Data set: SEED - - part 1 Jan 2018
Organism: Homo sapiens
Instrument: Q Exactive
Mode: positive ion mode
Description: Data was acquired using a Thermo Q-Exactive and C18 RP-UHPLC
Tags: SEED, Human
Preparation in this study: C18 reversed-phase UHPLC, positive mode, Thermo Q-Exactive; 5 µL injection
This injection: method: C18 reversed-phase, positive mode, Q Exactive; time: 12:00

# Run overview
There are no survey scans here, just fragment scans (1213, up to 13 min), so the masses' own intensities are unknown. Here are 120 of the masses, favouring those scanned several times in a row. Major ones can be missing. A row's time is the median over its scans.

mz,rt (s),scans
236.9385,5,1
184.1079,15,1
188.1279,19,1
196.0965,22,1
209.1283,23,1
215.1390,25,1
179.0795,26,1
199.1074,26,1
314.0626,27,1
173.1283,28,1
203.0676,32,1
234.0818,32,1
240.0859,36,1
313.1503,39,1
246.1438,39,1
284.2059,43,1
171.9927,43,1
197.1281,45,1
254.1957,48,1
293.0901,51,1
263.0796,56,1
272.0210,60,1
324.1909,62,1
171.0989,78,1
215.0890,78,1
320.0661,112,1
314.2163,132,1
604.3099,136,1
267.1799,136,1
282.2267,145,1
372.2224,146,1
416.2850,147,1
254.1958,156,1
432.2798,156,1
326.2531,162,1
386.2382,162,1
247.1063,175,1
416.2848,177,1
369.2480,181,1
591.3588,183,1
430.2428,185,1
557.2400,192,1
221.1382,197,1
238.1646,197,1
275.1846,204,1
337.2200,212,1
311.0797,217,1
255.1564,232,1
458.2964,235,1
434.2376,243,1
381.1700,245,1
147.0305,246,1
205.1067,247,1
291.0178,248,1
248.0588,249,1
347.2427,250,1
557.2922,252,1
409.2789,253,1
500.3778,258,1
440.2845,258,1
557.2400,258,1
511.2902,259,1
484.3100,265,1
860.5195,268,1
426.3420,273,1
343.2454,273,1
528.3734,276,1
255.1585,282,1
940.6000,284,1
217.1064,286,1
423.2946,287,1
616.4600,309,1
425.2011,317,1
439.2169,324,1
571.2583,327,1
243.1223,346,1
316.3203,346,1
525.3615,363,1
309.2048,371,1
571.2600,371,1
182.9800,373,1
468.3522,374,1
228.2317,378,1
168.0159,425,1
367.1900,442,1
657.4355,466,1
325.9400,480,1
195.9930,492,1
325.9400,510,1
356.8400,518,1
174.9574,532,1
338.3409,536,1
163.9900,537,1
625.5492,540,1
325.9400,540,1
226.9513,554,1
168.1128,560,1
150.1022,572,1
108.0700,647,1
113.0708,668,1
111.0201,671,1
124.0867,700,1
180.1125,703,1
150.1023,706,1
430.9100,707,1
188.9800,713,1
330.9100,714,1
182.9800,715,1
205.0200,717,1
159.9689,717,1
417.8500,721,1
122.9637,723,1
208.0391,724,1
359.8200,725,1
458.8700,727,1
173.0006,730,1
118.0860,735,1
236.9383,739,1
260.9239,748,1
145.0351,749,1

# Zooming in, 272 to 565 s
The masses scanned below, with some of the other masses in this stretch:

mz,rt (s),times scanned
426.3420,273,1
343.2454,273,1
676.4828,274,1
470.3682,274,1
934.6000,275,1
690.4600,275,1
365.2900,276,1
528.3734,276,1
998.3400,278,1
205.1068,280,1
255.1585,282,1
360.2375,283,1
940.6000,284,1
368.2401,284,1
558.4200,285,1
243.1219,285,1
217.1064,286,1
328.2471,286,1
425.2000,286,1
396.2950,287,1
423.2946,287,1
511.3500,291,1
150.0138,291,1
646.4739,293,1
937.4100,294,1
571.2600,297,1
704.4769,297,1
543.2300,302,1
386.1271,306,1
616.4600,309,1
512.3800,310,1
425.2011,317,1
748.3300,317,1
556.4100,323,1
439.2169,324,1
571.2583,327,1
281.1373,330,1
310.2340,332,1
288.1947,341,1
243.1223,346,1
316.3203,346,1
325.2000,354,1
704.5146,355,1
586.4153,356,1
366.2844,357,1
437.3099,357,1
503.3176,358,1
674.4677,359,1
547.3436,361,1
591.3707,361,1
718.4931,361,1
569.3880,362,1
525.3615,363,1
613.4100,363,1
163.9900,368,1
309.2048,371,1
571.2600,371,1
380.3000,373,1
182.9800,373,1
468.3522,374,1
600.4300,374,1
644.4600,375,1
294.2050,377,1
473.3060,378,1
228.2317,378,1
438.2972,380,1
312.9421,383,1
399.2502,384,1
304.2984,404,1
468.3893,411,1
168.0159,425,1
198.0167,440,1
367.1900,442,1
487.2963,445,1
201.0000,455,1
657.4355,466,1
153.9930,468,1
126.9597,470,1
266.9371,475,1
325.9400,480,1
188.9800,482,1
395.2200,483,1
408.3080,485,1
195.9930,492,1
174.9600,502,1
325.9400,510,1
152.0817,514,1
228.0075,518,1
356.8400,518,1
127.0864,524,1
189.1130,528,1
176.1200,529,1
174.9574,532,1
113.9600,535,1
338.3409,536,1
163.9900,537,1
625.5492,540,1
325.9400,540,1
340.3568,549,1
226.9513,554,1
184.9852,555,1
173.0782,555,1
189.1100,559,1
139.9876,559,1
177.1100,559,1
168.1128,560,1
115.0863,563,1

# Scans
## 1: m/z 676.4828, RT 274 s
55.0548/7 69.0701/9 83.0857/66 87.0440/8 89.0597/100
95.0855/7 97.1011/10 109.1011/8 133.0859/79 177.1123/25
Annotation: [M+NH4]+ of C32H66O13; best candidate, uncertain: CCCCCCCCOCCOCCOCCOCCOCCOCCOCCOCCOCCOCCOCCOCCO. (p = 0.60).
Annotated peaks:
- 55.0548 = C4H7+
- 69.0701 = C5H9+
- 83.0857 = C6H11+
- 87.0440 = C4H7O2+
- 89.0597 = C4H9O2+
- 95.0855 = C7H11+
- 97.1011 = C7H13+
- 109.1011 = C8H13+
- 133.0859 = C6H13O3+
- 177.1123 = C8H17O4+
Ranked candidates for C32H66O13 [M+NH4]+:
- CCCCCCCCOCCOCCOCCOCCOCCOCCOCCOCCOCCOCCOCCOCCO (0.60)
- something else (0.40)

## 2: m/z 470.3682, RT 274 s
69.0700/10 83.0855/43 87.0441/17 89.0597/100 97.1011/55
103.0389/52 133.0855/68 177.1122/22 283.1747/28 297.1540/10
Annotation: Likely formula C23H48O8 ([M+NH4]+, ion C23H52NO8+). (p = 0.96).
Annotated peaks:
- 69.0700 = C5H9+
- 83.0855 = C6H11+
- 87.0441 = C4H7O2+
- 89.0597 = C4H9O2+
- 97.1011 = C7H13+
- 103.0389 = C4H7O3+
- 133.0855 = C6H13O3+
- 177.1122 = C8H17O4+
- 283.1747 = C12H27O7+ loss of C11H25NO
Ranked candidates for C23H48O8 [M+NH4]+:
- CCCCCCCCCC(O)COCCOCCOCCOCCOCCOCCO (0.26)
- OCCCCCCCCCCCOCCOCCOCCOCCOCCOCCO (in silico) (0.09)
- something else (0.65)

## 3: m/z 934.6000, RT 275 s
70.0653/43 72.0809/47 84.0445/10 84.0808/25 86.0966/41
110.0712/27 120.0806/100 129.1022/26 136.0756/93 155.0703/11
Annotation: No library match. Formula: undetermined. By mass alone: 155.0703 C8H11O3+, 136.0756 C8H10NO+, 129.1022 C6H13N2O+, 120.0806 C8H10N+, 110.0712 C5H8N3+, 86.0966 C5H12N+, 84.0808 C5H10N+, 84.0445 C4H6NO+, 72.0809 C4H10N+, 70.0653 C4H8N+. Possible markers: 136.0756 (tyrosine immonium), 120.0806 (phenylalanine immonium), 110.0712 (histidine immonium).

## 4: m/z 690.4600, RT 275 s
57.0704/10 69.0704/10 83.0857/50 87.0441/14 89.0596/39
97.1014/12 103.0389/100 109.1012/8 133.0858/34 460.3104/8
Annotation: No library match. Ranked ion formulas (unconfirmed): C36H68NO9S+, score 0.41. By mass alone: 133.0858 C6H13O3+, 109.1012 C8H13+, 103.0389 C4H7O3+, 97.1014 C7H13+, 89.0596 C4H9O2+, 87.0441 C4H7O2+, 83.0857 C6H11+, 69.0704 C5H9+, 57.0704 C4H9+. Possible markers: 133.0858 (polyethylene glycol unit), 89.0596 (polyethylene glycol unit).

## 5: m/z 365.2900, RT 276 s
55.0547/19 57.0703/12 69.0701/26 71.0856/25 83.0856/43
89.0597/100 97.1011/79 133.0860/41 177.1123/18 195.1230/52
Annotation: Likely formula C19H40O6 ([M+H]+, ion C19H41O6+). (p = 1.00).
Annotated peaks:
- 55.0547 = C4H7+
- 57.0703 = C4H9+
- 69.0701 = C5H9+
- 71.0856 = C5H11+
- 83.0856 = C6H11+
- 89.0597 = C4H9O2+
- 97.1011 = C7H13+
- 133.0860 = C6H13O3+
- 177.1123 = C8H17O4+ loss of C11H24O2
- 195.1230 = C8H19O5+ loss of C11H22O
Ranked candidates for C19H40O6 [M+H]+:
- CCCCCCCCCC(O)COCCOCCOCCOCCO (0.16)
- OCCCCCCCCCCCOCCOCCOCCOCCO (in silico) (0.04)
- something else (0.80)

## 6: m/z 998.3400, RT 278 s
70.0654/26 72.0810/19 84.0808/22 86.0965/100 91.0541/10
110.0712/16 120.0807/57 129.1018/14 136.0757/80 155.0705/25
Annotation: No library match. Formula: undetermined. By mass alone: 155.0705 C8H11O3+, 136.0757 C8H10NO+, 129.1018 C6H13N2O+, 120.0807 C8H10N+, 110.0712 C5H8N3+, 91.0541 C7H7+, 86.0965 C5H12N+, 84.0808 C5H10N+, 72.0810 C4H10N+, 70.0654 C4H8N+. Possible markers: 136.0757 (tyrosine immonium), 120.0807 (phenylalanine immonium), 110.0712 (histidine immonium).

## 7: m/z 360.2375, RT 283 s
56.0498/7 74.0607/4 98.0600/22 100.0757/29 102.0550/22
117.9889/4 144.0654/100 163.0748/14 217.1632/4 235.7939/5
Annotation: Ion formula probably C18H34NO6+. (p = 0.51).
Annotated peaks:
- 56.0498 = C3H6N+
- 98.0600 = C5H8NO+
- 100.0757 = C5H10NO+
- 102.0550 = C4H8NO2+
- 144.0654 = C6H10NO3+
- 163.0748 = C10H11O2+

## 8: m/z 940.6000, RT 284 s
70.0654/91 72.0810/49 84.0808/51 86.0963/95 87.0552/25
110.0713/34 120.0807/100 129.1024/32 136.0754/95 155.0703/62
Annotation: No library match. Formula: undetermined. By mass alone: 155.0703 C8H11O3+, 136.0754 C8H10NO+, 129.1024 C6H13N2O+, 120.0807 C8H10N+, 110.0713 C5H8N3+, 87.0552 C3H7N2O+, 86.0963 C5H12N+, 84.0808 C5H10N+, 72.0810 C4H10N+, 70.0654 C4H8N+. Possible markers: 136.0754 (tyrosine immonium), 120.0807 (phenylalanine immonium), 110.0713 (histidine immonium).

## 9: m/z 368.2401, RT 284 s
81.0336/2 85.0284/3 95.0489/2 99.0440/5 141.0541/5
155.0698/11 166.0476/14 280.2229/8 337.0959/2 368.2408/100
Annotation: Likely formula C18H35NO5 ([M+Na]+, ion C18H35NNaO5+). This ion alone may not settle the call. (p = 0.71).
Annotated peaks:
- 81.0336 = C5H5O+
- 85.0284 = C4H5O2+
- 95.0489 = C6H7O+
- 99.0440 = C5H7O2+
- 141.0541 = C7H9O3+
- 155.0698 = C8H11O3+
- 166.0476 = C6H9NNaO3+
- 368.2408 = C18H35NNaO5+ precursor

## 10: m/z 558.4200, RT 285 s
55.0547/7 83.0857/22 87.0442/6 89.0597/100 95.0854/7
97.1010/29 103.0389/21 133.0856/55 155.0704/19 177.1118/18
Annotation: Likely formula C27H56O10 ([M+NH4]+, ion C27H60NO10+). (p = 0.92). Likely class: Organooxygen compounds.
Annotated peaks:
- 55.0547 = C4H7+
- 83.0857 = C6H11+
- 87.0442 = C4H7O2+
- 89.0597 = C4H9O2+
- 95.0854 = C7H11+
- 97.1010 = C7H13+
- 103.0389 = C4H7O3+
- 133.0856 = C6H13O3+
- 155.0704 = C8H11O3+
- 177.1118 = C8H17O4+
Ranked candidates for C27H56O10 [M+NH4]+:
- OCCCCCCCCCCCOCCOCCOCCOCCOCCOCCOCCOCCO (in silico) (0.09)
- CCCCCCCCCC(O)COCCOCCOCCOCCOCCOCCOCCOCCO (0.06)
- something else (0.85)

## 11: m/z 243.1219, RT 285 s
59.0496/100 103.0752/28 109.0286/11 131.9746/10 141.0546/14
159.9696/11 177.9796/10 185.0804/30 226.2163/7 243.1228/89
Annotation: The ion is C12H19O5+. (p = 0.99).
Annotated peaks:
- 59.0496 = C3H7O+ loss of C9H12O4
- 103.0752 = C5H11O2+ loss of C7H8O3
- 109.0286 = C6H5O2+ loss of C6H14O3
- 141.0546 = C7H9O3+ loss of C5H10O2
- 185.0804 = C9H13O4+ loss of C3H6O
- 243.1228 = C12H19O5+ precursor

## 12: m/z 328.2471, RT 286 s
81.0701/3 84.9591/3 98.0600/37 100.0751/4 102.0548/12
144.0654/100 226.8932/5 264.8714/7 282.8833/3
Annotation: Ion formula probably C18H34NO4+. This scan alone may not settle the call. (p = 0.83).
Annotated peaks:
- 98.0600 = C5H8NO+
- 102.0548 = C4H8NO2+
- 144.0654 = C6H10NO3+ loss of C12H24O

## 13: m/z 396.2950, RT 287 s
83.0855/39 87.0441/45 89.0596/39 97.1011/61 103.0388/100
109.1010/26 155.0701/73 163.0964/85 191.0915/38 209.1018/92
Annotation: Ion formula probably C19H42NO7+. This scan alone may not settle the call. (p = 0.56).
Annotated peaks:
- 83.0855 = C6H11+
- 87.0441 = C4H7O2+
- 89.0596 = C4H9O2+
- 97.1011 = C7H13+
- 103.0388 = C4H7O3+
- 109.1010 = C8H13+
- 155.0701 = C8H11O3+
- 163.0964 = C7H15O4+
- 191.0915 = C8H15O5+
- 209.1018 = C8H17O6+ loss of C11H25NO

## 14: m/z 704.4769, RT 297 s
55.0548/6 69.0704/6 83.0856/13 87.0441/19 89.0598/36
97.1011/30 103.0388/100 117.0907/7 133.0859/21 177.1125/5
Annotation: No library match. Ranked ion formulas (unconfirmed): C33H70NO14+, score 0.16. By mass alone: 133.0859 C6H13O3+, 117.0907 C6H13O2+, 103.0388 C4H7O3+, 97.1011 C7H13+, 89.0598 C4H9O2+, 87.0441 C4H7O2+, 83.0856 C6H11+, 69.0704 C5H9+. Possible markers: 133.0859 (polyethylene glycol unit), 89.0598 (polyethylene glycol unit).

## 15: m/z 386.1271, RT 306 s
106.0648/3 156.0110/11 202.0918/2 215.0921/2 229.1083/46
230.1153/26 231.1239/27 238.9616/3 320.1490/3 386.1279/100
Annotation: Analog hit: Sulfapyrazole | Cc1cc(NS(=O)(=O)c2ccc(N)cc2)n(-c2ccccc2)n1 | [M+H]+ | delta +57.0215 | +C2H3NO. (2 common, 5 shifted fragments) Formula C18H19N5O3S, [M+H]+. The scaffold is a hypothesis.
Annotated peaks:
- 106.0648 = C7H8N+
- 156.0110 = C6H6NO2S+
- 215.0921 = C11H11N4O+ loss of C7H9NO2S
- 229.1083 = C12H13N4O+ loss of C6H7NO2S
- 230.1153 = C12H14N4O+•
- 231.1239 = C12H15N4O+ loss of C6H5NO2S
- 386.1279 = C18H20N5O3S+ precursor

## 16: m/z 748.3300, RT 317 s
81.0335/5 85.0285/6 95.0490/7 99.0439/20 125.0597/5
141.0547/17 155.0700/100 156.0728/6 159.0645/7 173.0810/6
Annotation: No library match. Formula: undetermined. By mass alone: 173.0810 C8H13O4+, 155.0700 C8H11O3+, 141.0547 C7H9O3+, 125.0597 C7H9O2+, 99.0439 C5H7O2+, 95.0490 C6H7O+, 85.0285 C4H5O2+.

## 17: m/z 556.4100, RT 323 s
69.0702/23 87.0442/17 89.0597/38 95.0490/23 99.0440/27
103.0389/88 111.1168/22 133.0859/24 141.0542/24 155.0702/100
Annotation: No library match. Formula: undetermined. By mass alone: 155.0702 C8H11O3+, 141.0542 C7H9O3+, 133.0859 C6H13O3+, 111.1168 C8H15+, 103.0389 C4H7O3+, 99.0440 C5H7O2+, 95.0490 C6H7O+, 89.0597 C4H9O2+, 87.0442 C4H7O2+, 69.0702 C5H9+. Possible markers: 133.0859 (polyethylene glycol unit), 89.0597 (polyethylene glycol unit).

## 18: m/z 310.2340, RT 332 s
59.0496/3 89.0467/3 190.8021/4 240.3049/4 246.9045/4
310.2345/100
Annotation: Ion formula probably C16H33NNaO3+. This ion alone may not settle the call.

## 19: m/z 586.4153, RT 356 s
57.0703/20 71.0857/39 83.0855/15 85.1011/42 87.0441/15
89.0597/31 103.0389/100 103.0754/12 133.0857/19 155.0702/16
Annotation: [M+NH4]+ of C28H56O11; a weak lead is CCCCCCCCCCOCCOCCOCCOCCOCCOCCOCCOCCOCC(=O)O or something close to it. (p = 0.69).
Annotated peaks:
- 57.0703 = C4H9+
- 71.0857 = C5H11+
- 83.0855 = C6H11+
- 85.1011 = C6H13+
- 87.0441 = C4H7O2+
- 89.0597 = C4H9O2+
- 103.0389 = C4H7O3+
- 103.0754 = C5H11O2+
- 133.0857 = C6H13O3+
- 155.0702 = C8H11O3+

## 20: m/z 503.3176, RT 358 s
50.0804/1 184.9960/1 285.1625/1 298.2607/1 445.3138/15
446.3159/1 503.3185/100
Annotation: Likely formula C24H48O9 ([M+Na]+, ion C24H48NaO9+). (p = 0.81). Likely class: Carboxylic acids and derivatives. This ion alone may not settle the call.
Annotated peaks:
- 445.3138 = C22H46NaO7+ loss of C2H2O2
- 503.3185 = C24H48NaO9+ precursor

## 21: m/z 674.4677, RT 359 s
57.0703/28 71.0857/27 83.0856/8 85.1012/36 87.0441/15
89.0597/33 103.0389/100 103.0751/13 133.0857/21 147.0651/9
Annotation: [M+NH4]+ of C32H64O13; a weak lead is CCCCCCCCCCOCCOCCOCCOCCOCCOCCOCCOCCOCCOCCOCC(=O)O or something close to it. (p = 0.65).
Annotated peaks:
- 57.0703 = C4H9+
- 71.0857 = C5H11+
- 83.0856 = C6H11+
- 85.1012 = C6H13+
- 87.0441 = C4H7O2+
- 89.0597 = C4H9O2+
- 103.0389 = C4H7O3+
- 103.0751 = C5H11O2+
- 133.0857 = C6H13O3+
- 147.0651 = C6H11O4+

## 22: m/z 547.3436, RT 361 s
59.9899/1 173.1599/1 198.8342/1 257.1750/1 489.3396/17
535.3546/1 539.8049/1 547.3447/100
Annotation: Ion formula probably C26H52NaO10+. This ion alone may not settle the call. (p = 0.68).
Annotated peaks:
- 257.1750 = C14H25O4+
- 489.3396 = C24H50NaO8+ loss of C2H2O2
- 547.3447 = C26H52NaO10+ precursor

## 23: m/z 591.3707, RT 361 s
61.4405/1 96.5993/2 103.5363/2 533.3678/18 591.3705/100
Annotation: Comes out with scan 19, and together they fit one molecule, C28H56O11, as [M+NH4]+ there and [M+Na]+ here. [M+Na]+ of C28H56O11; a weak lead is CCCCCCCCCCOCCOCCOCCOCCOCCOCCOCCOCCOCC(=O)O or something close to it. This ion alone may not settle the call. (p = 0.61).
Annotated peaks:
- 533.3678 = C28H53O9+
- 591.3705 = C28H56NaO11+ precursor

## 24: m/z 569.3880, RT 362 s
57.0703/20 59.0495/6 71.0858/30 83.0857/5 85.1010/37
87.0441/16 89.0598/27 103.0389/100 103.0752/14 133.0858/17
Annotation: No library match. Ranked ion formulas (unconfirmed): C28H57O11+, score 0.67. The first would be C28H56O11 as [M+H]+. Under C28H57O11+: fragments: 133.0858 C6H13O3+, 103.0752 C5H11O2+, 103.0389 C4H7O3+, 89.0598 C4H9O2+, 87.0441 C4H7O2+, 85.1010 C6H13+, 83.0857 C6H11+, 71.0858 C5H11+, 59.0495 C3H7O+, 57.0703 C4H9+.

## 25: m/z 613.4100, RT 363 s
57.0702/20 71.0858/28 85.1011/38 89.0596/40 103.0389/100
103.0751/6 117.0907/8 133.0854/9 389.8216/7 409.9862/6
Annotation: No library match. Ranked ion formulas (unconfirmed): C37H57O7+, score 0.76. The first would be C37H56O7 as [M+H]+. Under C37H57O7+: fragment formulas: 117.0907 C6H13O2+, 103.0751 C5H11O2+, 103.0389 C4H7O3+, 85.1011 C6H13+, 71.0858 C5H11+, 57.0702 C4H9+.

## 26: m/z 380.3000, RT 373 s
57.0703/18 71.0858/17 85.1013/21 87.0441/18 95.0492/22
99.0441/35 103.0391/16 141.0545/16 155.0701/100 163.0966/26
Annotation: Likely formula C19H38O6 ([M+NH4]+, ion C19H42NO6+). (p = 0.78).
Annotated peaks:
- 57.0703 = C4H9+
- 71.0858 = C5H11+
- 85.1013 = C6H13+
- 87.0441 = C4H7O2+
- 95.0492 = C6H7O+
- 99.0441 = C5H7O2+
- 103.0391 = C4H7O3+
- 141.0545 = C7H9O3+
- 155.0701 = C8H11O3+
- 163.0966 = C7H15O4+

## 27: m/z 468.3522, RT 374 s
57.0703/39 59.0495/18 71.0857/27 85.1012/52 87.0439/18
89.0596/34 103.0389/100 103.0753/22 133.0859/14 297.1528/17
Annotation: [M+NH4]+ of C23H46O8; a weak lead is CCCCCCCCCCCOCCOCCOCCOCCOCCOCC(=O)O or something close to it. (p = 0.55).
Annotated peaks:
- 57.0703 = C4H9+
- 59.0495 = C3H7O+
- 71.0857 = C5H11+
- 85.1012 = C6H13+
- 87.0439 = C4H7O2+
- 89.0596 = C4H9O2+
- 103.0389 = C4H7O3+
- 103.0753 = C5H11O2+
- 133.0859 = C6H13O3+

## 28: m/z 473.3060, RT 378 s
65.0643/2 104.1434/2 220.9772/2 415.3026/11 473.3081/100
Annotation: Comes out with scan 27, and together they fit one molecule, C23H46O8, as [M+NH4]+ there and [M+Na]+ here. So this ion is probably C23H46NaO8+.
Annotated peaks:
- 415.3026 = C21H44NaO6+ loss of C2H2O2
- 473.3081 = C23H46NaO8+ precursor

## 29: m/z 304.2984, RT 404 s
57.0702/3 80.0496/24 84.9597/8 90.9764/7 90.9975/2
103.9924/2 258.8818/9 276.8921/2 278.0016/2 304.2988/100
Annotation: Likely Cetylpyridinium, CCCCCCCCCCCCCCCC[n+]1ccccc1 or a close isomer (C21H38N, [M]+). (p = 0.76). Likely class: Pyridines and derivatives.
Annotated peaks:
- 57.0702 = C4H9+
- 80.0496 = C5H6N+
- 304.2988 = C21H38N+ precursor

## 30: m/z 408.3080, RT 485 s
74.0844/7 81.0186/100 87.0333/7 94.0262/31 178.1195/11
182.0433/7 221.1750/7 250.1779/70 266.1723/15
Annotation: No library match. Ranked ion formulas (unconfirmed): C22H43NNaO4+, score 0.09.

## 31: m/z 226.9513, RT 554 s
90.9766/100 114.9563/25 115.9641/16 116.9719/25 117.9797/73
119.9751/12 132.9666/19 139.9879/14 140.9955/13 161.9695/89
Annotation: Likely salt cluster ion. (p = 0.80)

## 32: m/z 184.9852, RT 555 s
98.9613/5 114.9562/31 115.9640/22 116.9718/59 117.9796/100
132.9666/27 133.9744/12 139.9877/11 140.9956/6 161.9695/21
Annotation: Likely inorganic or metal-containing ion. (p = 0.80)

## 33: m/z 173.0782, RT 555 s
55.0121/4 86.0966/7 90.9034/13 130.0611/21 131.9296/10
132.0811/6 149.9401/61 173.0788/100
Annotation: Likely inorganic or metal-containing ion. This scan alone may not settle the call. (p = 0.78)

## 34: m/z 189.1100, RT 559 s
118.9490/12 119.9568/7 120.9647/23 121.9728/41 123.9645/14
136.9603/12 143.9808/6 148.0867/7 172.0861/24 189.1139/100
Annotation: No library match. Formula: undetermined.

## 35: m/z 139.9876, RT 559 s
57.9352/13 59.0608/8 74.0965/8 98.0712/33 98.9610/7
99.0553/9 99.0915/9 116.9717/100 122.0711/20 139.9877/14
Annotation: Probably not a sample metabolite as such: nickel adduct ion, NiC4H6N2+. (p = 0.60)

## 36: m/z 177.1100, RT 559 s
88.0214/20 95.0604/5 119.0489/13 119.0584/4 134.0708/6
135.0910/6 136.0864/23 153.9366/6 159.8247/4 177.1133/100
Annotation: Ion formula probably C11H14NO+. What was isolated is the M+1 isotope of that ion.

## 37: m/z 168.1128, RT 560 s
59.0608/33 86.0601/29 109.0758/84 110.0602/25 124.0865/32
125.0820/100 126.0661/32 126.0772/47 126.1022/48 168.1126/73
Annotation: The ion is C8H14N3O+. (p = 0.96).
Annotated peaks:
- 59.0608 = C2H7N2+ loss of C6H7NO
- 86.0601 = C4H8NO+ loss of C4H6N2
- 109.0758 = C6H9N2+ loss of C2H5NO
- 110.0602 = C6H8NO+ loss of C2H6N2
- 124.0865 = C6H10N3+ loss of C2H4O
- 126.0661 = C5H8N3O+ loss of C3H6
- 126.1022 = C6H12N3+ loss of C2H2O
- 168.1126 = C8H14N3O+ precursor

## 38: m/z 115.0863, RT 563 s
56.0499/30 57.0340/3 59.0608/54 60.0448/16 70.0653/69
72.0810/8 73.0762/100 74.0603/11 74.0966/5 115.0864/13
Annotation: Likely formula C5H10N2O ([M+H]+, ion C5H11N2O+). (p = 0.88).
Annotated peaks:
- 56.0499 = C3H6N+ loss of C2H5NO
- 59.0608 = C2H7N2+ loss of C3H4O
- 60.0448 = C2H6NO+ loss of C3H5N
- 70.0653 = C4H8N+ loss of CH3NO
- 72.0810 = C4H10N+ loss of HNCO
- 73.0762 = C3H9N2+ loss of C2H2O
- 74.0603 = C3H8NO+ loss of C2H3N
- 115.0864 = C5H11N2O+ precursor
Ranked candidates for C5H10N2O [M+H]+:
- N-(1-aminopropylidene)acetamide, CCC(N)=NC(C)=O (0.08)
- N-ethanimidoyl-N-methylacetamide, CC(=N)N(C)C(C)=O (0.05)
- something else (0.87)

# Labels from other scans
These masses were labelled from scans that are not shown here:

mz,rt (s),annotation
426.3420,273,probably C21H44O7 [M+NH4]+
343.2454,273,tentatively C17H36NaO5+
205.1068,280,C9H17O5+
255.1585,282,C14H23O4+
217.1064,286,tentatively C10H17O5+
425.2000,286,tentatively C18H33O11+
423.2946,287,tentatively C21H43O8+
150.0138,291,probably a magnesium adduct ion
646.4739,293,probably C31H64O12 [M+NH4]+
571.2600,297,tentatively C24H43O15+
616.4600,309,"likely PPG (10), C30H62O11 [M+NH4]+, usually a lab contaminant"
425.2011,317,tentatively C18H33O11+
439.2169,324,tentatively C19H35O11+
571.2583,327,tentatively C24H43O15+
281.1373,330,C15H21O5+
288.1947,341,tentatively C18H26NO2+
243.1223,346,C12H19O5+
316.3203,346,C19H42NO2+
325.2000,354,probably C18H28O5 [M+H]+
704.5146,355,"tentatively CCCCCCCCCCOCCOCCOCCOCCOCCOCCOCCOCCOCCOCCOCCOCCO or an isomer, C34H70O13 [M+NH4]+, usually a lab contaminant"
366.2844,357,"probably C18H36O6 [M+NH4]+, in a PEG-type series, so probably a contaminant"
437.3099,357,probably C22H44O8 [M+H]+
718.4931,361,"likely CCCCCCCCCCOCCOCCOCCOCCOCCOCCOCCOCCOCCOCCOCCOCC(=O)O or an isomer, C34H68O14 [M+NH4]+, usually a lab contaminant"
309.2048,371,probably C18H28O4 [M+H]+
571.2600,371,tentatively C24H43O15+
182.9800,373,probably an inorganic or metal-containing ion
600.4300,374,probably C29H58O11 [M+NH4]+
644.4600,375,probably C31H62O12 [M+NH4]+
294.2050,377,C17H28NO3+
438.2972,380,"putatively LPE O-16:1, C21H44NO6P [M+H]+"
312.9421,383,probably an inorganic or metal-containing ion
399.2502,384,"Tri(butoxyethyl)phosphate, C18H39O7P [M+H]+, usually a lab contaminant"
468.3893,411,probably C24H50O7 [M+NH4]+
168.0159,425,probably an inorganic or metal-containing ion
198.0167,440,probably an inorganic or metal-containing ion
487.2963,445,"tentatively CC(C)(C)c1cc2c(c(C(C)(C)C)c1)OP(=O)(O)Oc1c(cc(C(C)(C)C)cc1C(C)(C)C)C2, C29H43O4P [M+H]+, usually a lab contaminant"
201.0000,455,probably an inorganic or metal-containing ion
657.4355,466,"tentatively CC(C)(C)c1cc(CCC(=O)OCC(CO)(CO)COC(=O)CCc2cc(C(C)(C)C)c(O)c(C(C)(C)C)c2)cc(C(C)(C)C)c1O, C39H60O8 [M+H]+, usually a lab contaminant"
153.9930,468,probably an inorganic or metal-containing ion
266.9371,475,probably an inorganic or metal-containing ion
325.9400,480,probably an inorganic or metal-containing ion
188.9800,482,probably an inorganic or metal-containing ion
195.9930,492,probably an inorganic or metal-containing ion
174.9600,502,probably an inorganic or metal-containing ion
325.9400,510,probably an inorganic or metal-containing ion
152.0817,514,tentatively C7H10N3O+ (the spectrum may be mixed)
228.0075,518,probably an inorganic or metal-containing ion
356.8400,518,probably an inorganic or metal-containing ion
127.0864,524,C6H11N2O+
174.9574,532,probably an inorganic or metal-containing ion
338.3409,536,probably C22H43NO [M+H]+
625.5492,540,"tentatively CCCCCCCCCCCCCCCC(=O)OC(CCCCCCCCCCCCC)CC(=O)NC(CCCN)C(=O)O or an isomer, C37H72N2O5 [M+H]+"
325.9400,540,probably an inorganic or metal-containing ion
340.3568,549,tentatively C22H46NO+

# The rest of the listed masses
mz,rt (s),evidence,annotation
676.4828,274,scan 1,"tentatively CCCCCCCCOCCOCCOCCOCCOCCOCCOCCOCCOCCOCCOCCOCCO, C32H66O13 [M+NH4]+, usually a lab contaminant"
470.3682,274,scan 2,probably C23H48O8 [M+NH4]+
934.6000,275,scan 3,not assigned
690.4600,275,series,"probably a PEG-type polymer or detergent, one of a series with steps of C2H4O"
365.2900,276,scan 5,probably C19H40O6 [M+H]+
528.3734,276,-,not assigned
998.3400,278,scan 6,not assigned
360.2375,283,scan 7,tentatively C18H34NO6+
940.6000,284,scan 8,not assigned
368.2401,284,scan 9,probably C18H35NO5 [M+Na]+
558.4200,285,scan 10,probably C27H56O10 [M+NH4]+
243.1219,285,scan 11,C12H19O5+
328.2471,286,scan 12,tentatively C18H34NO4+
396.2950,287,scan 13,tentatively C19H42NO7+
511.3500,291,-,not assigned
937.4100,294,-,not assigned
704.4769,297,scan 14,not assigned
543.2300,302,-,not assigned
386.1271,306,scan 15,probably C18H19N5O3S [M+H]+
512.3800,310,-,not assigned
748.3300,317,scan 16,not assigned
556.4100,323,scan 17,not assigned
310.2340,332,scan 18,tentatively C16H33NNaO3+
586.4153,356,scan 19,"tentatively CCCCCCCCCCOCCOCCOCCOCCOCCOCCOCCOCCOCC(=O)O or an isomer, C28H56O11 [M+NH4]+, usually a lab contaminant"
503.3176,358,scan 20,probably C24H48O9 [M+Na]+
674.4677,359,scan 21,"tentatively CCCCCCCCCCOCCOCCOCCOCCOCCOCCOCCOCCOCCOCCOCC(=O)O or an isomer, C32H64O13 [M+NH4]+, usually a lab contaminant"
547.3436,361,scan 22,tentatively C26H52NaO10+
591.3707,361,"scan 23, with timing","probably [M+Na]+ of the molecule that gives 586.4153 (tentatively CCCCCCCCCCOCCOCCOCCOCCOCCOCCOCCOCCOCC(=O)O or an isomer), usually a lab contaminant"
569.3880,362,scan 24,not assigned
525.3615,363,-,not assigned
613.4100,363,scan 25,not assigned
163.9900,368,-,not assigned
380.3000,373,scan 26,probably C19H38O6 [M+NH4]+
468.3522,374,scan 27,"tentatively CCCCCCCCCCCOCCOCCOCCOCCOCCOCC(=O)O or an isomer, C23H46O8 [M+NH4]+, usually a lab contaminant"
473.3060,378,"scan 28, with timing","probably [M+Na]+ of the molecule that gives 468.3522 (tentatively CCCCCCCCCCCOCCOCCOCCOCCOCCOCC(=O)O or an isomer), usually a lab contaminant"
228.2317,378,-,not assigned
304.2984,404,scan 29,"likely Cetylpyridinium or an isomer, C21H38N [M]+, usually a lab contaminant"
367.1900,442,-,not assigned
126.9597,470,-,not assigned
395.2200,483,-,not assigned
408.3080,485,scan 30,not assigned
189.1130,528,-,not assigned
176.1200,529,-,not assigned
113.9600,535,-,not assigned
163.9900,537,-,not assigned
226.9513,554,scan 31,probably a salt cluster ion
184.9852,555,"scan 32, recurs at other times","probably an inorganic or metal-containing ion (perhaps background, or a peak's tail)"
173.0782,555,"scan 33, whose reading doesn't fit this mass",not assigned
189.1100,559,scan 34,not assigned
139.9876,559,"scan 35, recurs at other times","probably a nickel adduct ion (perhaps background, or a peak's tail)"
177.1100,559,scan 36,perhaps an isotope peak of C11H14NO+
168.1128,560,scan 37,C8H14N3O+
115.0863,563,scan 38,probably C5H10N2O [M+H]+

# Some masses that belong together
- At 356 s, 2 masses probably come from one molecule, tentatively CCCCCCCCCCOCCOCCOCCOCCOCCOCCOCCOCCOCC(=O)O or an isomer (C28H56O11), usually a lab contaminant: 586.4153 [M+NH4]+ and 591.3707 [M+Na]+.
- At 374 s, 2 masses probably come from one molecule, tentatively CCCCCCCCCCCOCCOCCOCCOCCOCCOCC(=O)O or an isomer (C23H46O8), usually a lab contaminant: 468.3522 [M+NH4]+ and 473.3060 [M+Na]+.